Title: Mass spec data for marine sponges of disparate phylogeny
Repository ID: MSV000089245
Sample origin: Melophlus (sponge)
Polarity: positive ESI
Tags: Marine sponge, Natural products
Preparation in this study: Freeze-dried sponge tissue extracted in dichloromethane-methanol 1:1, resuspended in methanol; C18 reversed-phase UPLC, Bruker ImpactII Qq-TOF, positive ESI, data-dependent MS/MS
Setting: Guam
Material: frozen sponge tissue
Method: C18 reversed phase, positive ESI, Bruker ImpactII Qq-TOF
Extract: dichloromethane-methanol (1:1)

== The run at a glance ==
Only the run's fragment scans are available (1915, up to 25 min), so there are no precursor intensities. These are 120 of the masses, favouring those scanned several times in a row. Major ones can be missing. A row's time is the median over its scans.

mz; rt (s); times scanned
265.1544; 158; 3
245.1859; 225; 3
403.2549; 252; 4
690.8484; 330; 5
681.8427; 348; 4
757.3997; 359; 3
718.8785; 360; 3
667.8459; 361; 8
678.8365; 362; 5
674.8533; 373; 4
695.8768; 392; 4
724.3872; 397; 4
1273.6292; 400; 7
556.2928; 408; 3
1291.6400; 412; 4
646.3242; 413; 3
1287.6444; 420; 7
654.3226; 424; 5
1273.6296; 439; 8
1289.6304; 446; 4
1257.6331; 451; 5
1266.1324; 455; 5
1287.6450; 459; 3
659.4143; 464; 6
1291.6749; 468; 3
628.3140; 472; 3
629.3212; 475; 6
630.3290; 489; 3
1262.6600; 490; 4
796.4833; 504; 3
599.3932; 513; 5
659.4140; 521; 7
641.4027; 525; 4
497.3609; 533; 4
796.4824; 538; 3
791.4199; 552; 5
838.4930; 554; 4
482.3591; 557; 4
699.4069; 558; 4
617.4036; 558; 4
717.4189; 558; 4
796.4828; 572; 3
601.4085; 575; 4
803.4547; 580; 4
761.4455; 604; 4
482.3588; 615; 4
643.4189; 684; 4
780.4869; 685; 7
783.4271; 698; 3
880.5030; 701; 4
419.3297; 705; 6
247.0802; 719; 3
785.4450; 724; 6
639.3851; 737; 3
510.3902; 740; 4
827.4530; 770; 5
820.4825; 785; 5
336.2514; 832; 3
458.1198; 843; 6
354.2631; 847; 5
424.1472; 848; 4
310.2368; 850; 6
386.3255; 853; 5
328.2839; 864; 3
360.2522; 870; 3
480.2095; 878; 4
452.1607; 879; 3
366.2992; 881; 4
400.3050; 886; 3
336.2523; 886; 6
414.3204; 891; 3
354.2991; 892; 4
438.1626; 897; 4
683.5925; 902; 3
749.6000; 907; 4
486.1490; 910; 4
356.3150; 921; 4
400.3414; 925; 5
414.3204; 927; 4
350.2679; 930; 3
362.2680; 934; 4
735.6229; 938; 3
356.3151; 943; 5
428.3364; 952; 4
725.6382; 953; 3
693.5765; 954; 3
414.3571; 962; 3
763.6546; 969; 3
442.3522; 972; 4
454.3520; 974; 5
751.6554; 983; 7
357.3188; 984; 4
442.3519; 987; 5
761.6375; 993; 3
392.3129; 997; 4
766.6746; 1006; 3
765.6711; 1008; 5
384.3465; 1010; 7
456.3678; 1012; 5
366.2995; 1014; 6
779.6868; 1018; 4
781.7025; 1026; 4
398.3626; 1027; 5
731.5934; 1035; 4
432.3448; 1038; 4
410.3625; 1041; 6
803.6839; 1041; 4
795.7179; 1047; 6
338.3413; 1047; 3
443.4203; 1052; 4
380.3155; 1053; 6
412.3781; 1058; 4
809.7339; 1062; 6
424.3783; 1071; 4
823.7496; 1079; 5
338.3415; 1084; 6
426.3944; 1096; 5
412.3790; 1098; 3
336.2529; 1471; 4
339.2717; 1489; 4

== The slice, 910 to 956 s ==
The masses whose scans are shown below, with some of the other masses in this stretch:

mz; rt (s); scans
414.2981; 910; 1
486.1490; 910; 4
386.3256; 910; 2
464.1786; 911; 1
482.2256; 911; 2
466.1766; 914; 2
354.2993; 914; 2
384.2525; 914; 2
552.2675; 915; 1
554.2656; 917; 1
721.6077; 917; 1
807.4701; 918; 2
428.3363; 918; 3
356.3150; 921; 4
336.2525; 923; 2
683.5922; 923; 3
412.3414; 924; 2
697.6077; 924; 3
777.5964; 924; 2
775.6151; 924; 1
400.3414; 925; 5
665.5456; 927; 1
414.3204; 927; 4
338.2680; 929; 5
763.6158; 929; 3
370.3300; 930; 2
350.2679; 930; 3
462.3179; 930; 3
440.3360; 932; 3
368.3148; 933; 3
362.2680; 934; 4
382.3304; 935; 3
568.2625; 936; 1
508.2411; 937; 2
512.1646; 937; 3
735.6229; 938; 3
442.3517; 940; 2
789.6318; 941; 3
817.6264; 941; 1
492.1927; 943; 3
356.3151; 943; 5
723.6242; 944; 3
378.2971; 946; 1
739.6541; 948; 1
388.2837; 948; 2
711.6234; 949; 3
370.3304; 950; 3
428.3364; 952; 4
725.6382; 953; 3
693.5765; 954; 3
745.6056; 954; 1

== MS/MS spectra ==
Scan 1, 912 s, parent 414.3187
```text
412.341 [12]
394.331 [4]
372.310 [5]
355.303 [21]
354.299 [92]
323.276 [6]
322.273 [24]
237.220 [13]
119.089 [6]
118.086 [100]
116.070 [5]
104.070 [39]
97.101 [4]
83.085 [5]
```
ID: Assigned ions: 354.299 C21H40NO3+, 322.273 C20H36NO2+, 118.086 C5H12NO2+, 104.070 C4H10NO2+. Ion formula C23H44NO5+; adduct and structure open. Likely class: Carboxylic acids and derivatives.

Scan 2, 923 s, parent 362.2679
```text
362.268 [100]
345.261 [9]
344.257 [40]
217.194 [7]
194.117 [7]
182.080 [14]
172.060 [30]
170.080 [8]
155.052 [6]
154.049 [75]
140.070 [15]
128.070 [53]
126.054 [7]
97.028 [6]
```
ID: Assigned ions: 344.257 C22H34NO2+, 182.080 C9H12NO3+, 170.080 C8H12NO3+, 154.049 C7H8NO3+, 140.070 C7H10NO2+, 128.070 C6H10NO2+. Ion formula C22H36NO3+; adduct and structure open.

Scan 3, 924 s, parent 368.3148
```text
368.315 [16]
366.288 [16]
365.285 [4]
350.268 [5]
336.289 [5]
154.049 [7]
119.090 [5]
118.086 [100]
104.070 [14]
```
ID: Fragment formulas: 118.086 C5H12NO2+, 104.070 C4H10NO2+. Ion C22H42NO3+, likely [M+H]+ of C22H41NO3; structure open.

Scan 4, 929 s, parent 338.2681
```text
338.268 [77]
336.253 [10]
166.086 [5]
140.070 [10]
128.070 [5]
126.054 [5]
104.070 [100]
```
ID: Fragment formulas: 140.070 C7H10NO2+, 104.070 C4H10NO2+. [M+H]+ of C20H35NO3; a weak lead is CCCCCCCCCCCCCC(=O)c1c(O)c(C)n(C)c1O or something close to it.
Chance of each structure for C20H35NO3 [M+H]+:
0.10 CCCCCCCCCCCCCC(=O)c1c(O)c(C)n(C)c1O
0.90 none of these

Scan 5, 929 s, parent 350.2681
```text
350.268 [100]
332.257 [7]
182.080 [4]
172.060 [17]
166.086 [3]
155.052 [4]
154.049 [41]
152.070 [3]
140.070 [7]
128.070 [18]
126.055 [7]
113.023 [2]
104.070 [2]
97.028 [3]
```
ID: Peaks explained: 154.049 C7H8NO3+, 140.070 C7H10NO2+, 128.070 C6H10NO2+. Ion C21H36NO3+, likely [M+H]+ of C21H35NO3; structure open.

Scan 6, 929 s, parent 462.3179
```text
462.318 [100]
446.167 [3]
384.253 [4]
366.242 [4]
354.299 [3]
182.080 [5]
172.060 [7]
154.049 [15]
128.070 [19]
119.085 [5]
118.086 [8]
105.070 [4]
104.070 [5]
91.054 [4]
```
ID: Best ion formula, uncertain: C25H45NNaO5+. This ion alone may not settle the call.

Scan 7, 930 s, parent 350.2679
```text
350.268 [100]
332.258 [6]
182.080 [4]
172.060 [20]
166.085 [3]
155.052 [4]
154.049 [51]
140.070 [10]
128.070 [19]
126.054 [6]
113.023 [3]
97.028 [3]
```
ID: Assigned product ions: 332.258 C21H34NO2+, 154.049 C7H8NO3+, 140.070 C7H10NO2+, 128.070 C6H10NO2+. Ion C21H36NO3+, likely [M+H]+ of C21H35NO3; structure open.

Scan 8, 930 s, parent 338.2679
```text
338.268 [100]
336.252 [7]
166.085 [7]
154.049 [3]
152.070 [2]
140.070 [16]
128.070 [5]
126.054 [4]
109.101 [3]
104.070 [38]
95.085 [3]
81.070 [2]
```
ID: Assigned product ions: 166.085 C9H12NO2+, 140.070 C7H10NO2+, 128.070 C6H10NO2+, 104.070 C4H10NO2+. [M+H]+ of C20H35NO3; a weak lead is CCCCCCCCCCCCCC(=O)c1c(O)c(C)n(C)c1O or something close to it.
Chance of each structure for C20H35NO3 [M+H]+:
0.49 CCCCCCCCCCCCCC(=O)c1c(O)c(C)n(C)c1O
0.06 3-(1-hydroxypentadecylidene)-1-methylpyrrolidine-2,4-dione, CCCCCCCCCCCCCCC(O)=C1C(=O)CN(C)C1=O
0.45 none of these

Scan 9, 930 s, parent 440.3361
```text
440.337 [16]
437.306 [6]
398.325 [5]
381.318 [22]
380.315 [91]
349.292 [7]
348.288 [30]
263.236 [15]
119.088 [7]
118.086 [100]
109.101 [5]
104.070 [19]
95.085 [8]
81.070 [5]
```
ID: Best ion formula, uncertain: C25H46NO5+.

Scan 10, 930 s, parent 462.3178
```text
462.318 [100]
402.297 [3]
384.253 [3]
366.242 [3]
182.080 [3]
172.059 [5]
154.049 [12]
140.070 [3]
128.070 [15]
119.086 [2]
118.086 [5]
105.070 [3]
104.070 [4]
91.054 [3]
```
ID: Best ion formula, uncertain: C25H45NNaO5+. This ion alone may not settle the call.

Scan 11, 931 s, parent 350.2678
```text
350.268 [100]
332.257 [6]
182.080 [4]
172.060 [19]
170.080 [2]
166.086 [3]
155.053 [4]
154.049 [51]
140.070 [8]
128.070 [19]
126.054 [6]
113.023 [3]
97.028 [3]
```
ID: Assigned ions: 332.257 C21H34NO2+, 182.080 C9H12NO3+, 154.049 C7H8NO3+, 140.070 C7H10NO2+, 128.070 C6H10NO2+, 126.054 C6H8NO2+. Ion C21H36NO3+, likely [M+H]+ of C21H35NO3; structure open.

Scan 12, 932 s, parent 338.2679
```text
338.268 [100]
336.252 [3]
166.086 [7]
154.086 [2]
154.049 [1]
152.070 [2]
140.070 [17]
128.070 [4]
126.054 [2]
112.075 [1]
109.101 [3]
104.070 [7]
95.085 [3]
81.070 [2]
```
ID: Fragments: 166.086 C9H12NO2+, 140.070 C7H10NO2+, 128.070 C6H10NO2+, 104.070 C4H10NO2+. [M+H]+ of C20H35NO3; probably CCCCCCCCCCCCCC(=O)c1c(O)c(C)n(C)c1O or a near isomer.
Chance of each structure for C20H35NO3 [M+H]+:
0.49 CCCCCCCCCCCCCC(=O)c1c(O)c(C)n(C)c1O
0.06 3-(1-hydroxypentadecylidene)-1-methylpyrrolidine-2,4-dione, CCCCCCCCCCCCCCC(O)=C1C(=O)CN(C)C1=O
0.45 none of these

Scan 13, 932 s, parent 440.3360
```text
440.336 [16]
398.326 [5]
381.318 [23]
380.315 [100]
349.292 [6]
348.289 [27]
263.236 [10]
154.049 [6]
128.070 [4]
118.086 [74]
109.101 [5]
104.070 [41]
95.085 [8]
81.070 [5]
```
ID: Fragments: 380.315 C23H42NO3+, 348.289 C22H38NO2+, 263.236 C18H31O+, 118.086 C5H12NO2+, 104.070 C4H10NO2+, 95.085 C7H11+. Best ion formula, uncertain: C25H46NO5+.

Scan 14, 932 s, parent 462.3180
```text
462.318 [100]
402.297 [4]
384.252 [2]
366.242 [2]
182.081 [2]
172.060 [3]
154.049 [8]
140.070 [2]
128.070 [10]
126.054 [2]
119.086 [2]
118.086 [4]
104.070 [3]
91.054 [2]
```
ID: Best ion formula, uncertain: C25H45NNaO5+. This ion alone may not settle the call.

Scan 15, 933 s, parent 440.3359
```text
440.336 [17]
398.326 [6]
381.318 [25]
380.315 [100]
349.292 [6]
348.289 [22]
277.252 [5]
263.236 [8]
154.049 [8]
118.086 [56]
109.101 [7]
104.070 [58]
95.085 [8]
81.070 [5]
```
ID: Peaks explained: 380.315 C23H42NO3+, 104.070 C4H10NO2+. Best ion formula, uncertain: C25H46NO5+.

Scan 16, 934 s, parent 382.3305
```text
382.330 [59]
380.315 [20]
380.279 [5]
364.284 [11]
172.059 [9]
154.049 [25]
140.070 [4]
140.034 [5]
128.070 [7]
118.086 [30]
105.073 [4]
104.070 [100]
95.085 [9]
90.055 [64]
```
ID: Assigned ions: 104.070 C4H10NO2+, 90.055 C3H8NO2+. Tentatively the lipid FA 20:1 amide of alanine (C23H43NO3, [M+H]+).

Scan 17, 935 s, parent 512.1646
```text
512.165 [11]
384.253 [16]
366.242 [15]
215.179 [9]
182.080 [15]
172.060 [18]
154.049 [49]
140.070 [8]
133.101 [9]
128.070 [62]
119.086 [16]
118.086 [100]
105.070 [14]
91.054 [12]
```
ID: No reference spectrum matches. Candidate ion formulas, none certain: C25H26N3O9+, score 0.39. Fragments with one fitting formula: 140.070 C7H10NO2+, 133.101 C10H13+, 118.086 C5H12NO2+, 105.070 C8H9+, 91.054 C7H7+.

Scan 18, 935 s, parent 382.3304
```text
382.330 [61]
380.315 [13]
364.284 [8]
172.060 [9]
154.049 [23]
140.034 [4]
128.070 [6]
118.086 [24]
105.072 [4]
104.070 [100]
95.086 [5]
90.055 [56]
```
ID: Fragment formulas: 118.086 C5H12NO2+, 104.070 C4H10NO2+, 90.055 C3H8NO2+. Tentatively the lipid FA 20:1 amide of alanine (C23H43NO3, [M+H]+).

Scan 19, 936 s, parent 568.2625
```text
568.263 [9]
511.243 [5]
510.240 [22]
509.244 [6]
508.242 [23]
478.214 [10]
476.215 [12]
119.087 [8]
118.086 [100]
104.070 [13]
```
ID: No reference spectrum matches. No formula scored well. Losses from the precursor: C2H4O2 to 508.242. Fragments with one fitting formula: 118.086 C5H12NO2+, 104.070 C4H10NO2+.

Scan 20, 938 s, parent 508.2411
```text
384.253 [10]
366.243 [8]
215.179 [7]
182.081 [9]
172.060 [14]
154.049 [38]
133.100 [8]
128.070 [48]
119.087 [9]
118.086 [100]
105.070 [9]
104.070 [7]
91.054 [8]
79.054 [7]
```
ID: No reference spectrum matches. No formula scored well. Fragments with one fitting formula: 133.100 C10H13+, 118.086 C5H12NO2+, 105.070 C8H9+, 104.070 C4H10NO2+, 91.054 C7H7+.

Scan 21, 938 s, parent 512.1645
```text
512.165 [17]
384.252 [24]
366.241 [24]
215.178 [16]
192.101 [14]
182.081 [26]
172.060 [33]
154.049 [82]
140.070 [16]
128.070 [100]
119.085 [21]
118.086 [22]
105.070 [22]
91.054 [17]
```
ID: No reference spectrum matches. Candidate ion formulas, none certain: C25H26N3O9+, score 0.43. Fragments with one fitting formula: 119.085 C9H11+, 118.086 C5H12NO2+, 105.070 C8H9+, 91.054 C7H7+. Possible markers: 91.054 (benzyl or tropylium).

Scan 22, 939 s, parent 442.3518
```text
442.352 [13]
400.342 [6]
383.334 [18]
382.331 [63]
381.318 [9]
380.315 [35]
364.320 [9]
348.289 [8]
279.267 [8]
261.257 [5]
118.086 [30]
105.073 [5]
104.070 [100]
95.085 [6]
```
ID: Ion formula C25H48NO5+; adduct and structure open.

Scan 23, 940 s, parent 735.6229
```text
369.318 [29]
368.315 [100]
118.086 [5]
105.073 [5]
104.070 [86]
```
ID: This mass peaks at the same time as that of scan 3, and together they fit one molecule, C22H41NO3, as [M+H]+ there and [2M+H]+ here. So this ion is probably C44H83N2O6+.

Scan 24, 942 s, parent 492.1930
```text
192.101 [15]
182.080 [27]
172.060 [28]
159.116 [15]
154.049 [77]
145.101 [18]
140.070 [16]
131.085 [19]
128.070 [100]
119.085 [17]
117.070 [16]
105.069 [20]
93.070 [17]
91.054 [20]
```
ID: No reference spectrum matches. Candidate ion formulas, none certain: C28H31NO5P+, score 0.08. Fragments with one fitting formula: 145.101 C11H13+, 131.085 C10H11+, 119.085 C9H11+, 105.069 C8H9+, 91.054 C7H7+. Possible markers: 91.054 (benzyl or tropylium).

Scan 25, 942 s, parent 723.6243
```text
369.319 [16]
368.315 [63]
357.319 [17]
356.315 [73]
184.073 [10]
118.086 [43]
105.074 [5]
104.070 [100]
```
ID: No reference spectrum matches. No formula scored well. Fragments with one fitting formula: 118.086 C5H12NO2+, 104.070 C4H10NO2+.

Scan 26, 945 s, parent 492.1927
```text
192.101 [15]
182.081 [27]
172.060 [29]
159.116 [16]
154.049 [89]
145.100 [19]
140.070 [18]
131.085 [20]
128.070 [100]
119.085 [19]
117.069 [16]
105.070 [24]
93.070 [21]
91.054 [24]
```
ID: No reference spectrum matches. Candidate ion formulas, none certain: C28H31NO5P+, score 0.14. Fragments with one fitting formula: 145.100 C11H13+, 131.085 C10H11+, 105.070 C8H9+, 93.070 C7H9+, 91.054 C7H7+. Possible markers: 91.054 (benzyl or tropylium).

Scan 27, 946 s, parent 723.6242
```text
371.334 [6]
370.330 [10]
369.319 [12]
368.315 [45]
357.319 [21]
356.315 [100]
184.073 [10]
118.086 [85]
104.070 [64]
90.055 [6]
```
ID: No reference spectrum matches. No formula scored well. Fragments with one fitting formula: 118.086 C5H12NO2+, 104.070 C4H10NO2+, 90.055 C3H8NO2+.

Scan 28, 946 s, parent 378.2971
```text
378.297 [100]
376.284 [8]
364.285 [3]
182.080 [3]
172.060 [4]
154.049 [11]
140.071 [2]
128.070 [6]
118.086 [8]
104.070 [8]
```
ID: Ion formula C21H41NNaO3+; adduct and structure open. This ion alone may not settle the call.

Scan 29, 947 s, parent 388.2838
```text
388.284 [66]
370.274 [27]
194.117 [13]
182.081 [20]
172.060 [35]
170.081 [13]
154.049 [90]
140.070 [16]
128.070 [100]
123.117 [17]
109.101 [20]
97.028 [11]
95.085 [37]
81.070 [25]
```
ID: Assigned ions: 370.274 C24H36NO2+, 154.049 C7H8NO3+, 128.070 C6H10NO2+, 95.085 C7H11+. Ion C24H38NO3+, likely [M+H]+ of C24H37NO3; structure open.

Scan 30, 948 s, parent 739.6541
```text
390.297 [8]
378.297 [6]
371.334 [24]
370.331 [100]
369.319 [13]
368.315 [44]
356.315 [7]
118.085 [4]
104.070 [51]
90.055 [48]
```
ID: Assigned ions: 390.297 C24H40NO3+, 370.331 C22H44NO3+, 368.315 C22H42NO3+, 356.315 C21H42NO3+, 104.070 C4H10NO2+, 90.055 C3H8NO2+. Ion formula C44H87N2O6+; adduct and structure open.

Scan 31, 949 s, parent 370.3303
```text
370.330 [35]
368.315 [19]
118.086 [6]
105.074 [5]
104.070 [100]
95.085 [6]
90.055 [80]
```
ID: Assigned product ions: 118.086 C5H12NO2+, 104.070 C4H10NO2+, 95.085 C7H11+, 90.055 C3H8NO2+. Ion formula C22H44NO3+; adduct and structure open.

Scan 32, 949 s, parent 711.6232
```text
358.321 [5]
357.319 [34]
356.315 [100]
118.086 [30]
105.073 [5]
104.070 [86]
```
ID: Assigned ions: 356.315 C21H42NO3+, 118.086 C5H12NO2+, 104.070 C4H10NO2+. Best ion formula, uncertain: C42H83N2O6+. Likely class: Carboxylic acids and derivatives.

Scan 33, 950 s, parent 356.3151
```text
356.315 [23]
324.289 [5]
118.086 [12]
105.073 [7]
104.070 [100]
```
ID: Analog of Ser-C17:0 (CCCCCCCCCCCCCCCCC(=O)NC(CO)C(=O)O); mass difference -1.9793, +CH2 -O. That gives C21H41NO3 ([M+H]+). The link is tentative.

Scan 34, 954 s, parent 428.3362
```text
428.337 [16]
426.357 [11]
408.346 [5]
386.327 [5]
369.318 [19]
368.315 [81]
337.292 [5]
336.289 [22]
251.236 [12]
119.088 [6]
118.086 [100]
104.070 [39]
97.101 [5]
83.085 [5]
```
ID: Peaks explained: 368.315 C22H42NO3+, 118.086 C5H12NO2+. Best ion formula, uncertain: C24H46NO5+.

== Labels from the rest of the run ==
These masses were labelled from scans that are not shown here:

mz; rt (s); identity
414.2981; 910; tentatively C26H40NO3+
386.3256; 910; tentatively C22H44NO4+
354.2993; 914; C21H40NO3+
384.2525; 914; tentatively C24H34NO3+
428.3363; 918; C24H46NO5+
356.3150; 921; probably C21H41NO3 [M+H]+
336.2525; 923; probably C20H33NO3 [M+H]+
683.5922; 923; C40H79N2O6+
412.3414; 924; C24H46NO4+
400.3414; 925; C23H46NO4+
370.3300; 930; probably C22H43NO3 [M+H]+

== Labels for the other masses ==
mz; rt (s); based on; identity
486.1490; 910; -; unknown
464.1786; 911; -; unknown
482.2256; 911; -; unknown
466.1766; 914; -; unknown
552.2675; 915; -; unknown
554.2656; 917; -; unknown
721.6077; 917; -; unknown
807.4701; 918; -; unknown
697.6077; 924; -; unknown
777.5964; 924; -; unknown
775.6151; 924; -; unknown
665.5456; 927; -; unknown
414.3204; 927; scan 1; C23H44NO5+
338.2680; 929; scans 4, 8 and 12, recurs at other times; likely CCCCCCCCCCCCCC(=O)c1c(O)c(C)n(C)c1O or an isomer, C20H35NO3 [M+H]+ (perhaps background, or a peak's tail)
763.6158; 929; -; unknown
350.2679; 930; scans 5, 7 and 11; probably C21H35NO3 [M+H]+
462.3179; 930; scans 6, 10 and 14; tentatively C25H45NNaO5+
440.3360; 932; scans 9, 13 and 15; tentatively C25H46NO5+
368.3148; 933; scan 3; probably C22H41NO3 [M+H]+
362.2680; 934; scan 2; C22H36NO3+
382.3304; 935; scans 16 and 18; tentatively FA 20:1 amide of alanine, C23H43NO3 [M+H]+
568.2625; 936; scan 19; unknown
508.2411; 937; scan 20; unknown
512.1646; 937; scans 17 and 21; unknown
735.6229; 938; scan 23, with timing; probably [2M+H]+ of the molecule that gives 368.3148 (C22H41NO3)
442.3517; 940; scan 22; C25H48NO5+
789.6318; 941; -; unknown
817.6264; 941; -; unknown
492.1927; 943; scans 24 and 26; unknown
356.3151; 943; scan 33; probably C21H41NO3 [M+H]+
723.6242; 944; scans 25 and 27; unknown
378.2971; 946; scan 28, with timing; probably [M+Na]+ of the molecule that gives 356.3151 (C21H41NO3)
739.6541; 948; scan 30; C44H87N2O6+
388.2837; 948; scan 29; probably C24H37NO3 [M+H]+
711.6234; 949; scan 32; tentatively C42H83N2O6+
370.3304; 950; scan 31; C22H44NO3+
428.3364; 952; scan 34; tentatively C24H46NO5+
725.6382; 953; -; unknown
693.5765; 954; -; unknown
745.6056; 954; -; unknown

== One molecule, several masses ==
- At 933 s, 2 masses probably come from one molecule, C22H41NO3: 368.3148 [M+H]+ and 735.6229 [2M+H]+.
- At 943 s, 2 masses probably come from one molecule, C21H41NO3: 356.3151 [M+H]+ and 378.2971 [M+Na]+.